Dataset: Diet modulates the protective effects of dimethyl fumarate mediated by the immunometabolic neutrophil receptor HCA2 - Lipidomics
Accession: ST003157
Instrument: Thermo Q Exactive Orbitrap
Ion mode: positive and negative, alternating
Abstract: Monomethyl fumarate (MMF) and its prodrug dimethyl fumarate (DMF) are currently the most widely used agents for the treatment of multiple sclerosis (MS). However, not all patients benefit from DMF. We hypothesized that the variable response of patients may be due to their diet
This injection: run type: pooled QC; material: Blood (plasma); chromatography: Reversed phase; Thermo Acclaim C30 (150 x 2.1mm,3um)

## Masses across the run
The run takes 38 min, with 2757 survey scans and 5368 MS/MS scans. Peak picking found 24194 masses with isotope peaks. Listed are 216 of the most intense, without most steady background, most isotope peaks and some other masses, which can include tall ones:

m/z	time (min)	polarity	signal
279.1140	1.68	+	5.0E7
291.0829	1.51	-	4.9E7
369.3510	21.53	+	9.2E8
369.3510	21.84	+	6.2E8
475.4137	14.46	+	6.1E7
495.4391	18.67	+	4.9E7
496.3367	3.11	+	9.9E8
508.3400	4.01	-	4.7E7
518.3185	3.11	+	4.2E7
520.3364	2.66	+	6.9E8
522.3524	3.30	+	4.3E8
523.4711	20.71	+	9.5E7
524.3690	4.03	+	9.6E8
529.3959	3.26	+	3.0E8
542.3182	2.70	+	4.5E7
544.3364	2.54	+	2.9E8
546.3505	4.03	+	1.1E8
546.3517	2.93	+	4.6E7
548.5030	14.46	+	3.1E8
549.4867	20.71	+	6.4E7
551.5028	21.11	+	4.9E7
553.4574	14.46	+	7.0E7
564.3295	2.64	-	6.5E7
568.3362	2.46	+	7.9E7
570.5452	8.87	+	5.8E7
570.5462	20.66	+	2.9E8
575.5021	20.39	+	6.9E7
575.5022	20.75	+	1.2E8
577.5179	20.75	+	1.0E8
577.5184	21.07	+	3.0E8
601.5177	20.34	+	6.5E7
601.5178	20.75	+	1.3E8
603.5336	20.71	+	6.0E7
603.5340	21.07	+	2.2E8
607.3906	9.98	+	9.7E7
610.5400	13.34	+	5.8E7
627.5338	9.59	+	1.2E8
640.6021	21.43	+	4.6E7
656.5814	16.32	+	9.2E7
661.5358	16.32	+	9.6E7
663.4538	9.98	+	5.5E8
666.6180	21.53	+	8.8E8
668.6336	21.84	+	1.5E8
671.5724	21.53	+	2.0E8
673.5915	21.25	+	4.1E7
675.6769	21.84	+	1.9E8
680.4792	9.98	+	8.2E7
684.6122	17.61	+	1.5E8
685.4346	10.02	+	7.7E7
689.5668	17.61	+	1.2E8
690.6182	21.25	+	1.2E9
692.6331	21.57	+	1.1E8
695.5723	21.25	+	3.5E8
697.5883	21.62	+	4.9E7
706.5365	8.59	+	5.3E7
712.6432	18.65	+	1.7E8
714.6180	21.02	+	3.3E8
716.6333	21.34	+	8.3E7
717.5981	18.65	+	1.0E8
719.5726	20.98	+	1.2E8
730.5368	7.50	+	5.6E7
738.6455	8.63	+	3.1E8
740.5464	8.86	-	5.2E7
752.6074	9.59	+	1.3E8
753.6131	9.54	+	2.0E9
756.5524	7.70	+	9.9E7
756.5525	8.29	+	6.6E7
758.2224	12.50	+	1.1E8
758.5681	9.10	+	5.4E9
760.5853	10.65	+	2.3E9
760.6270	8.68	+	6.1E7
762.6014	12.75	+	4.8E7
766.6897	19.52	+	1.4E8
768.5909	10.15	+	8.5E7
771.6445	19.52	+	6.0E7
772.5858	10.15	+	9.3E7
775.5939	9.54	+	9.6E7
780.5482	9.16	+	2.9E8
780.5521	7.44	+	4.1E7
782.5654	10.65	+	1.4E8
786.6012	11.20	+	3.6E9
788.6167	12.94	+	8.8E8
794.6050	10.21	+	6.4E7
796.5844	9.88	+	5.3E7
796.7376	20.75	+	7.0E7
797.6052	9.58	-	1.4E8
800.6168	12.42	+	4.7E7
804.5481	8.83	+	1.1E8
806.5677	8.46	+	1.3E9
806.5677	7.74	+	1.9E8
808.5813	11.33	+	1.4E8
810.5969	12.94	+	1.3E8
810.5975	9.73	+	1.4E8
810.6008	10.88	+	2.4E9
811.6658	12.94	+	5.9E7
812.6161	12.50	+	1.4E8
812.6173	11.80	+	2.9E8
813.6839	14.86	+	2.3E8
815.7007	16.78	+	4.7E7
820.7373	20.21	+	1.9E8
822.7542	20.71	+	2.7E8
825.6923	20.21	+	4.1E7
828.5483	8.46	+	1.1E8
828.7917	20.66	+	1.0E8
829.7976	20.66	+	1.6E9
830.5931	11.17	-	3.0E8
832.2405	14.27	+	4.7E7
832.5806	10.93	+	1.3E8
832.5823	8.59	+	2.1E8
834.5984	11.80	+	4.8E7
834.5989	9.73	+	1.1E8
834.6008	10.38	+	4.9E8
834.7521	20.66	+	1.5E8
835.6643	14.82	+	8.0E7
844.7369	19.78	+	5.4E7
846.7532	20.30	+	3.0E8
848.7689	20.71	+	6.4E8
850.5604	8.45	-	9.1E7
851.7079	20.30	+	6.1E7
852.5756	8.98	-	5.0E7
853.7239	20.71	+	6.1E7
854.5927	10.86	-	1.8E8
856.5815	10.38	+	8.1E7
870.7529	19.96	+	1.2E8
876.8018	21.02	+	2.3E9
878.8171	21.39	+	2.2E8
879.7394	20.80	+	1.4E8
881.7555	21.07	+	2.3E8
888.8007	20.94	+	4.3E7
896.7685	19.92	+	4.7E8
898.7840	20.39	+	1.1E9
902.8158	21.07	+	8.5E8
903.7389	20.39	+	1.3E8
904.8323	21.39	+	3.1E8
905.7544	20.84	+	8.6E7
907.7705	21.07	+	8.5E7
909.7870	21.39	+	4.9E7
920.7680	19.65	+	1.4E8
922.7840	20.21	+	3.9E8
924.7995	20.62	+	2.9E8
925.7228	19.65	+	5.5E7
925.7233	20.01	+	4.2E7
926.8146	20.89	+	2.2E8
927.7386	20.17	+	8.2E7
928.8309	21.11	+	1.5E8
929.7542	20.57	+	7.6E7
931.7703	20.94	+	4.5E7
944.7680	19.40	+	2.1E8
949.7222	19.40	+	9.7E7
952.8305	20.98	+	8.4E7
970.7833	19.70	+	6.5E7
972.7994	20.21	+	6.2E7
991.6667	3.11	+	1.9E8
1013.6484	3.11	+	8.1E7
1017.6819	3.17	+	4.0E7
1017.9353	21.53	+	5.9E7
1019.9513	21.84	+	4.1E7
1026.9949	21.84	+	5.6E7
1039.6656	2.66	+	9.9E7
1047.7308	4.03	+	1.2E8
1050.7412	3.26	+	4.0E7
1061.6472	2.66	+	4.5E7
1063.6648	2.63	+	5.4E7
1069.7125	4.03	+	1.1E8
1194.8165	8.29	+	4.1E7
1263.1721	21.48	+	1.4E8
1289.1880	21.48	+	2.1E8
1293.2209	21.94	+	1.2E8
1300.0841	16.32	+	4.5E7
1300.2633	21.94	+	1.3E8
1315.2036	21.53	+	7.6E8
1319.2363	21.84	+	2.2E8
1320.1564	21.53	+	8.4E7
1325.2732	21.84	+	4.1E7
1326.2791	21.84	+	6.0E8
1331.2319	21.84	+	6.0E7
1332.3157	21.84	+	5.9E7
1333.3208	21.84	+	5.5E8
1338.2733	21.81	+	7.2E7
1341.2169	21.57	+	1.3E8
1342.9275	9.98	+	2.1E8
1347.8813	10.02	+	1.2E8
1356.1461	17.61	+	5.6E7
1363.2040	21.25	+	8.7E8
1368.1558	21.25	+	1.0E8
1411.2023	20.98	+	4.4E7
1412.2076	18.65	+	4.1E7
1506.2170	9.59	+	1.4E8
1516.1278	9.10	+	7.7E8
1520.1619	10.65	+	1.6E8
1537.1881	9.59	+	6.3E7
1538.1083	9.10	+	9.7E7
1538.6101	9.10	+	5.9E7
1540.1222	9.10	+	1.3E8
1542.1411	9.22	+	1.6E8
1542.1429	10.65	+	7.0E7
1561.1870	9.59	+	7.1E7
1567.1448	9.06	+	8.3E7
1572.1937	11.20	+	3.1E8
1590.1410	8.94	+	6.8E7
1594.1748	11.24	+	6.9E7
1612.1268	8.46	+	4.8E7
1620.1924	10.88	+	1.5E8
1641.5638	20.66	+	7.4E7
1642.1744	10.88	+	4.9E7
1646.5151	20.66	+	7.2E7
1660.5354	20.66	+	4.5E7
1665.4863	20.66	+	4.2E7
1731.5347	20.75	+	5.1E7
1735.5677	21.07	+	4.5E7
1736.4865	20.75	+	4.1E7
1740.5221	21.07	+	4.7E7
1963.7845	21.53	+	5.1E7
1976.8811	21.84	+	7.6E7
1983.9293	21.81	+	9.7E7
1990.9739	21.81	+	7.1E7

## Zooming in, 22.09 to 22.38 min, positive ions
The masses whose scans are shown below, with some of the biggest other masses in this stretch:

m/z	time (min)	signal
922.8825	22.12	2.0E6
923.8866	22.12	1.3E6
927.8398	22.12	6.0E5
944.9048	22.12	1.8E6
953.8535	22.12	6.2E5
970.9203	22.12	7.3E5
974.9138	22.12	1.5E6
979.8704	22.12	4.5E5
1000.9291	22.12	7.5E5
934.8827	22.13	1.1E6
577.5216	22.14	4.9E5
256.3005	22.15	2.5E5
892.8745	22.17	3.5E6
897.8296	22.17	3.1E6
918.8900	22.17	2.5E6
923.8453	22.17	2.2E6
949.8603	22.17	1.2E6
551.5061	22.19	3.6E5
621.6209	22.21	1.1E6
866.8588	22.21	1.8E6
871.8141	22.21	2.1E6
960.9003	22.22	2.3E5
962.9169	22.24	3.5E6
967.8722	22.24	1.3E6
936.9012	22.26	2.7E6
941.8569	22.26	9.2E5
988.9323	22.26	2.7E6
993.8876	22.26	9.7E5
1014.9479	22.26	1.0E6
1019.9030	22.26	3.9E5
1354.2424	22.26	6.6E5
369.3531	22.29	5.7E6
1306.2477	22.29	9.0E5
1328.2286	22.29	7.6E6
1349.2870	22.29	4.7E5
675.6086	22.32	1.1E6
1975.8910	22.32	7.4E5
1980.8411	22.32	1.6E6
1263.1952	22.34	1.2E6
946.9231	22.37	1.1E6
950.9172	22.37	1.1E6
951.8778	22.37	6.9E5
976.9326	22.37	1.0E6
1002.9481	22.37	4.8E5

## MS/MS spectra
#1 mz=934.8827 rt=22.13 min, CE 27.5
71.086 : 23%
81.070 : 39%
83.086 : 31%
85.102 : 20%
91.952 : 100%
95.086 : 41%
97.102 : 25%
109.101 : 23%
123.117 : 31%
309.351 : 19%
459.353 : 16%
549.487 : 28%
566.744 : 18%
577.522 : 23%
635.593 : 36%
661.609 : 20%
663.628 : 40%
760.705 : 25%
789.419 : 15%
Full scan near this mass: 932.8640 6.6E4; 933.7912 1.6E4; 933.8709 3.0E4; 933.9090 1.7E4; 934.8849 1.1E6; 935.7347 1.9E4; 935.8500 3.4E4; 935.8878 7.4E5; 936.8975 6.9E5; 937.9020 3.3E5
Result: [M+NH4]+ of TG 56:1, C59H112O6 (rule-based lipid annotation). Only the total of carbons and double bonds is known.
Peak assignments: 663.628 C43H83O4+ | 577.522 C37H69O4+ | 549.487 C35H65O4+ | 309.351 C22H45+ | 123.117 C9H15+ | 109.101 C8H13+ | 97.102 C7H13+ | 95.086 C7H11+ | 85.102 C6H13+ | 83.086 C6H11+ | 81.070 C6H9+ | 71.086 C5H11+

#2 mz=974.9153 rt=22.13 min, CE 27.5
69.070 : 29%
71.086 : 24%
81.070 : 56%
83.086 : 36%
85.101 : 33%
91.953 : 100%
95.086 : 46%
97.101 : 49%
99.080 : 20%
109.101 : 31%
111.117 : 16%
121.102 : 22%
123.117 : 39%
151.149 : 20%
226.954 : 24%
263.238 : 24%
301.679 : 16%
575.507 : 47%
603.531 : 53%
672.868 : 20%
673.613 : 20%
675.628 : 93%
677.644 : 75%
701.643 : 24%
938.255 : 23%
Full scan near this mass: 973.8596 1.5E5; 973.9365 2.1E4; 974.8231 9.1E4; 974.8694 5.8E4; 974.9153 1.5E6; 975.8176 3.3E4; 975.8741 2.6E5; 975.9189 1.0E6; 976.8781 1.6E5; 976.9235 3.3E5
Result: [M+NH4]+ of TG 59:2, C62H116O6 (rule-based lipid annotation). Only the total of carbons and double bonds is known.
Peak assignments: 701.643 C46H85O4+ | 677.644 C44H85O4+ | 675.628 C44H83O4+ | 673.613 C44H81O4+ | 575.507 C37H67O4+ | 263.238 C18H31O+ | 151.149 C11H19+ | 123.117 C9H15+ | 121.102 C9H13+ | 111.117 C8H15+ | 109.101 C8H13+ | 99.080 C6H11O+ | 97.101 C7H13+ | 95.086 C7H11+ | 85.101 C6H13+ | 83.086 C6H11+ | 81.070 C6H9+ | 71.086 C5H11+ | 69.070 C5H9+

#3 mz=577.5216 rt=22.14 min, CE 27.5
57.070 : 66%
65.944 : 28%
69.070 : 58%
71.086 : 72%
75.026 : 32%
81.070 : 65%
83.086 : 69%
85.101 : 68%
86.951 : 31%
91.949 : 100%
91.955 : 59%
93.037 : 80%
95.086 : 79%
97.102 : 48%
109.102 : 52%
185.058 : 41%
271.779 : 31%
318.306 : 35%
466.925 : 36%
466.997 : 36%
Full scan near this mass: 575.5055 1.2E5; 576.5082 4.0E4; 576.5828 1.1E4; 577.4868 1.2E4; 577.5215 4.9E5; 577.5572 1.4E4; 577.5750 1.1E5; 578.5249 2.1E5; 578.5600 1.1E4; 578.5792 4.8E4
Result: Ion formula probably C37H69O4+. (p = 0.81). Likely class: Glycerolipids. This scan alone may not settle the call.
Peak assignments: 109.102 C8H13+ | 97.102 C7H13+ | 95.086 C7H11+ | 85.101 C6H13+ | 83.086 C6H11+ | 81.070 C6H9+ | 71.086 C5H11+ | 69.070 C5H9+ | 57.070 C4H9+

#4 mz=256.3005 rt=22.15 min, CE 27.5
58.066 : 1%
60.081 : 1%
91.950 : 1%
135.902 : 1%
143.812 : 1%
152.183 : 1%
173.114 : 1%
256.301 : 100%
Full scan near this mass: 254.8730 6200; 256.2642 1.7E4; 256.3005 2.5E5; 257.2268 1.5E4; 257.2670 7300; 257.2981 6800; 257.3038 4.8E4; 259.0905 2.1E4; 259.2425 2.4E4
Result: Ion formula probably C17H38N+. The call may need more than this one scan.

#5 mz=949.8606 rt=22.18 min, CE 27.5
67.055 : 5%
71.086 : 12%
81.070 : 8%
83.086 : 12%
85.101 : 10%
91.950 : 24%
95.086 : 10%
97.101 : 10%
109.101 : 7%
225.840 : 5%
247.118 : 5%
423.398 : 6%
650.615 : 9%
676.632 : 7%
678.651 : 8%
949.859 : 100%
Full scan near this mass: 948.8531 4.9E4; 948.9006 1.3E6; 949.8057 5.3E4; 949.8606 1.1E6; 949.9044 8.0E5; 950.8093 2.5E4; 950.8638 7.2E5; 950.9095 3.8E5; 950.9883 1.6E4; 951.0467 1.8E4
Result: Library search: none. No confident formula.

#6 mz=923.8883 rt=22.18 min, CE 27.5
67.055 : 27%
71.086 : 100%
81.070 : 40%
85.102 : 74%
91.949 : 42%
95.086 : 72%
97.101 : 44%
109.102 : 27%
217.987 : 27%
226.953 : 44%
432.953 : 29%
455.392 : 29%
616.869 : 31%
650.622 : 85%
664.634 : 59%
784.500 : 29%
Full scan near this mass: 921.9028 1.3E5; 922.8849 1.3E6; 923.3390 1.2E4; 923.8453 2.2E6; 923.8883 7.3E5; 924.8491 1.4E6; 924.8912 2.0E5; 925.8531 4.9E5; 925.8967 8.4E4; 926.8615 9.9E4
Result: Ion formula probably C58H116NO6+. The spectrum may be mixed.

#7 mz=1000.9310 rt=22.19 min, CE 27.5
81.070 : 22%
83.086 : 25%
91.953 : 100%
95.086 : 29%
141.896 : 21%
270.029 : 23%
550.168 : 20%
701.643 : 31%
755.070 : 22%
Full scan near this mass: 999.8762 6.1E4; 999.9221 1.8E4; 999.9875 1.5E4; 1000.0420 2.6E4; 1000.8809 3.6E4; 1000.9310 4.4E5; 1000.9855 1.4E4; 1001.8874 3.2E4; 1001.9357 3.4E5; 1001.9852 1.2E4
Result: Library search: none. No confident formula.

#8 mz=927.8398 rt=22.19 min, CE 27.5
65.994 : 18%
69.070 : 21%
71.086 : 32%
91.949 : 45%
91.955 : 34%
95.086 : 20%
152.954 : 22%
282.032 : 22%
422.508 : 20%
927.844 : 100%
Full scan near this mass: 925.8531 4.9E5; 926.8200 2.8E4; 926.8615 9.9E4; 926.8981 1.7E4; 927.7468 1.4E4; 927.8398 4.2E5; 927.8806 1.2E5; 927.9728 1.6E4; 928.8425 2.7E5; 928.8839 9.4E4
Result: Ion formula probably C60H111O6+.

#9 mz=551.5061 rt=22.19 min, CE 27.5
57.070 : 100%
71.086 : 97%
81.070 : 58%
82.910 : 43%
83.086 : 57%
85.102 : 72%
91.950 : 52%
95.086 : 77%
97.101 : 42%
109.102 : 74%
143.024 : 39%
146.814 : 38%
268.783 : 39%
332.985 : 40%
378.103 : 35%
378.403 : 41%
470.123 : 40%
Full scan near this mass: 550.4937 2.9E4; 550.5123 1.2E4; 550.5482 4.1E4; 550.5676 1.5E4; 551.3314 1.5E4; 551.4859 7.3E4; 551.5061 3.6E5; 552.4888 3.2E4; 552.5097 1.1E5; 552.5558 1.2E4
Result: Ion formula probably C35H67O4+. (p = 0.84).
Peak assignments: 109.102 C8H13+ | 97.101 C7H13+ | 95.086 C7H11+ | 85.102 C6H13+ | 83.086 C6H11+ | 81.070 C6H9+ | 71.086 C5H11+ | 57.070 C4H9+

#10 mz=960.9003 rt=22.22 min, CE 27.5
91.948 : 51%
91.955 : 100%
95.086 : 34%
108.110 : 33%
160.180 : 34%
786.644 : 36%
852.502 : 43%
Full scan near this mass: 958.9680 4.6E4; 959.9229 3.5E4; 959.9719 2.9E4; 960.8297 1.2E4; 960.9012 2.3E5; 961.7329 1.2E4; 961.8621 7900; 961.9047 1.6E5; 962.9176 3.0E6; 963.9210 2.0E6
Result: Ion formula probably C61H118NO6+. This scan alone may not settle the call. Much of the strong signal is not assigned to this ion.

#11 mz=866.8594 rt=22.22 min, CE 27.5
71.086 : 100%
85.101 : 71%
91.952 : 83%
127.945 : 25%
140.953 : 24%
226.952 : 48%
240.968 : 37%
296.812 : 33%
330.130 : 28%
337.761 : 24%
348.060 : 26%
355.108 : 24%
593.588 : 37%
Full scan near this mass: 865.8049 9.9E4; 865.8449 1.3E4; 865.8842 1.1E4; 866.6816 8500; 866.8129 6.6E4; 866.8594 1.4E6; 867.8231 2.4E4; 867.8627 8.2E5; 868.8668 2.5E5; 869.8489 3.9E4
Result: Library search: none. No confident formula.

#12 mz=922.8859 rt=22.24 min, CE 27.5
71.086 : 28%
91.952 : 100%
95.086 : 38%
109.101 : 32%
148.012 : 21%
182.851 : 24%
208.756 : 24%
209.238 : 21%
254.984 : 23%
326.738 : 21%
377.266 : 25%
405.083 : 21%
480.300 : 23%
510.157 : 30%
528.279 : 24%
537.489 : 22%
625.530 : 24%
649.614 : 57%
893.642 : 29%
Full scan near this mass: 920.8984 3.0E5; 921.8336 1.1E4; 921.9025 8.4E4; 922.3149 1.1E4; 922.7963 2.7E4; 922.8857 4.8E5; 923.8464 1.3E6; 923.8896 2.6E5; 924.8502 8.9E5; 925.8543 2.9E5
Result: The ion is C58H116NO6+. This scan alone may not settle the call. Much of the strong signal is not assigned to this ion.

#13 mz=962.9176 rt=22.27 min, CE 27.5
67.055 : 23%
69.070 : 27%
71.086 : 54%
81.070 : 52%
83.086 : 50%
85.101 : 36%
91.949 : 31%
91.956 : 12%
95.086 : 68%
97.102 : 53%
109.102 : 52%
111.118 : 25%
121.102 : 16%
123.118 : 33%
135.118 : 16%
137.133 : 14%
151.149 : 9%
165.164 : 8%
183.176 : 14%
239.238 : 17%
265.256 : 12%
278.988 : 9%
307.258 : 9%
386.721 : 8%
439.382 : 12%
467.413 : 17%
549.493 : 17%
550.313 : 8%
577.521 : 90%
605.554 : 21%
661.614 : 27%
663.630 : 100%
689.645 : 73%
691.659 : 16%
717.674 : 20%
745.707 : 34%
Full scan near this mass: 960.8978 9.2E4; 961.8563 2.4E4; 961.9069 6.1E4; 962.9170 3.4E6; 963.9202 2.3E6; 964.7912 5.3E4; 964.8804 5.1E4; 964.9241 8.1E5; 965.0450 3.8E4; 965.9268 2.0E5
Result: Ion formula probably C61H120NO6+.
Peak assignments: 745.707 C49H93O4+ | 717.674 C47H89O4+ | 691.659 C45H87O4+ | 689.645 C45H85O4+ | 663.630 C43H83O4+ | 661.614 C43H81O4+ | 605.554 C39H73O4+ | 577.521 C37H69O4+ | 549.493 C35H65O4+ | 467.413 C29H55O4+ | 439.382 C27H51O4+ | 239.238 C16H31O+ | 183.176 C12H23O+ | 165.164 C12H21+ | 151.149 C11H19+ | 137.133 C10H17+ | 135.118 C10H15+ | 123.118 C9H15+ | 121.102 C9H13+ | 111.118 C8H15+ | 109.102 C8H13+ | 97.102 C7H13+ | 95.086 C7H11+ | 85.101 C6H13+ | 83.086 C6H11+ | 81.070 C6H9+ | 71.086 C5H11+ | 69.070 C5H9+ | 67.055 C5H7+

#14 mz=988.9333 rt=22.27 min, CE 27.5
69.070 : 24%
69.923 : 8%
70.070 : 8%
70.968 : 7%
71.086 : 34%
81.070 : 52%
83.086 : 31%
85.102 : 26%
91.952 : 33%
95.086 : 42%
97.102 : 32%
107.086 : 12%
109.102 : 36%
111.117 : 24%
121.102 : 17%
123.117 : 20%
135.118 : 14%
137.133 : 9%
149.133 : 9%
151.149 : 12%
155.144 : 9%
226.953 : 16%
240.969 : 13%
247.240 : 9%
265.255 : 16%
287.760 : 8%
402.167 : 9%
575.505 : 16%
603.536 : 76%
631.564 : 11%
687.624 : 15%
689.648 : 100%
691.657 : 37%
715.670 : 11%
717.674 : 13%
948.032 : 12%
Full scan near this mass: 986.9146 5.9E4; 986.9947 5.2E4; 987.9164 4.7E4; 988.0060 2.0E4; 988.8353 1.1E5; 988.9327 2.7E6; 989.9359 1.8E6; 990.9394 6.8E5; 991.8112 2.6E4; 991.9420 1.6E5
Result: Likely formula C63H118O6 ([M+NH4]+, ion C63H122NO6+). (p = 0.97). Likely class: Glycerolipids.
Peak assignments: 717.674 C47H89O4+ | 691.657 C45H87O4+ | 689.648 C45H85O4+ | 631.564 C41H75O4+ | 603.536 C39H71O4+ | 575.505 C37H67O4+ | 265.255 C18H33O+ | 155.144 C10H19O+ | 151.149 C11H19+ | 149.133 C11H17+ | 137.133 C10H17+ | 135.118 C10H15+ | 123.117 C9H15+ | 121.102 C9H13+ | 111.117 C8H15+ | 109.102 C8H13+ | 107.086 C8H11+ | 97.102 C7H13+ | 95.086 C7H11+ | 85.102 C6H13+ | 83.086 C6H11+ | 81.070 C6H9+ | 71.086 C5H11+ | 69.070 C5H9+

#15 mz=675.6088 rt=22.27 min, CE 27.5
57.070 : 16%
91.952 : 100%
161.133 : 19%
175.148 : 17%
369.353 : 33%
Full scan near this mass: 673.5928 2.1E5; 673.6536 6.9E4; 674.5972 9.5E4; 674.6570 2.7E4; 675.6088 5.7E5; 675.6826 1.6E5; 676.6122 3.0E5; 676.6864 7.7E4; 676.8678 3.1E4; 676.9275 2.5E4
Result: Ion formula probably C47H79O2+. Much of the strong signal is not assigned to this ion.

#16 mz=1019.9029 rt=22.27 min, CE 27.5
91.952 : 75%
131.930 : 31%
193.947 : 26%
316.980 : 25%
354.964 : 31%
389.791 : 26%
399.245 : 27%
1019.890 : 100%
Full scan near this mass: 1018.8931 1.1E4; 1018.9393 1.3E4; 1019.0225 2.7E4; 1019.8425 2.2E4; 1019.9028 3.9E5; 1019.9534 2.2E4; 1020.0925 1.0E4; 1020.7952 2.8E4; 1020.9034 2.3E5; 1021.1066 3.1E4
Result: Ion formula probably C65H120NaO6+. Another ion of the same compound would help confirm this. Much of the strong signal is not assigned to this ion.

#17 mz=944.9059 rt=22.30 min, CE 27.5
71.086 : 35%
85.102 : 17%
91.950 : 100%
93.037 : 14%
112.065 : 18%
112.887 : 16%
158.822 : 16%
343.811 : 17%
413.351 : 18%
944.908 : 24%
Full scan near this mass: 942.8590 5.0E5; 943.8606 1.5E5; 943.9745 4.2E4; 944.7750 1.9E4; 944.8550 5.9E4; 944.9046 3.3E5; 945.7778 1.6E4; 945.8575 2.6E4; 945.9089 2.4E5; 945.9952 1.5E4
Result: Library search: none. No confident formula.

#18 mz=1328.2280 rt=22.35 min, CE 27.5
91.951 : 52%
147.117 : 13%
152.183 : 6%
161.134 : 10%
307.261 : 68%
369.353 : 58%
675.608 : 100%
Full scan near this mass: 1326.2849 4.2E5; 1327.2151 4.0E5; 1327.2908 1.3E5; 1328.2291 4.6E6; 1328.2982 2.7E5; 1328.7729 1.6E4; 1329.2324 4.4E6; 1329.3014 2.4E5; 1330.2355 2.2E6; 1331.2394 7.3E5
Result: Ion formula probably C90H160NaO4+. Much of the strong signal is not assigned to this ion.

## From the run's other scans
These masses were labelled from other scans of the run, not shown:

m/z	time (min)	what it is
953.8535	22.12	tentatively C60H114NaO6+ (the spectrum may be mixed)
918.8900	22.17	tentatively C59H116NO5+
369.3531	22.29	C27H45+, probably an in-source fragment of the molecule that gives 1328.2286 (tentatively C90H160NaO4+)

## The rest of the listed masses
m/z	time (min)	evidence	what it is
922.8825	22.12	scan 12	probably C58H116NO6+ (the spectrum may be mixed)
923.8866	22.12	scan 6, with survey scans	probably an isotope peak of 922.8825
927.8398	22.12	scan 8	tentatively C60H111O6+
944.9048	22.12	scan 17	not assigned
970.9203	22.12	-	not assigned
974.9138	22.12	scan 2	TG 59:2, C62H116O6 [M+NH4]+
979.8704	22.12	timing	probably [M+Na]+ of the molecule that gives 974.9138 (TG 59:2)
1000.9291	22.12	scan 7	not assigned
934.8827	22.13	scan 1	TG 56:1, C59H112O6 [M+NH4]+
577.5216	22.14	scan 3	tentatively C37H69O4+
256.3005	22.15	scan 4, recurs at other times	tentatively C17H38N+ (perhaps background, or a peak's tail)
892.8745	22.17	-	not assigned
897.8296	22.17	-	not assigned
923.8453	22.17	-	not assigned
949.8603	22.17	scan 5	not assigned
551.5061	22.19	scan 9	tentatively C35H67O4+
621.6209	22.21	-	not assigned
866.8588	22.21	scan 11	not assigned
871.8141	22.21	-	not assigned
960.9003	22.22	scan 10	tentatively C61H118NO6+ (the spectrum may be mixed)
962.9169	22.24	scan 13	tentatively C61H120NO6+
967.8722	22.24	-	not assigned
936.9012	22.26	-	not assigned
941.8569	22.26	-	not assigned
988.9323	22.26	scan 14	probably C63H118O6 [M+NH4]+
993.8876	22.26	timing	probably [M+Na]+ of the molecule that gives 988.9323 (C63H118O6)
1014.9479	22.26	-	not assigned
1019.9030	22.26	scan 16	tentatively C65H120NaO6+ (the spectrum may be mixed)
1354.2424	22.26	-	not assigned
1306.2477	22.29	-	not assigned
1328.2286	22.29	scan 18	tentatively C90H160NaO4+ (the spectrum may be mixed)
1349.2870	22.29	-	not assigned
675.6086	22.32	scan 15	tentatively C47H79O2+ (the spectrum may be mixed)
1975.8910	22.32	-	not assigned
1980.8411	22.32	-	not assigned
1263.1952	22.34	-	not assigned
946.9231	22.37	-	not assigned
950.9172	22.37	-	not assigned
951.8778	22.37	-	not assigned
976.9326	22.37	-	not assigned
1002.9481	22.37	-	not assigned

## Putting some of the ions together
- At 22.12 min, 2 masses probably come from one molecule, TG 59:2 (C62H116O6): 974.9138 [M+NH4]+ and 979.8704 [M+Na]+.
- At 22.26 min, 2 masses probably come from one molecule, C63H118O6: 988.9323 [M+NH4]+ and 993.8876 [M+Na]+.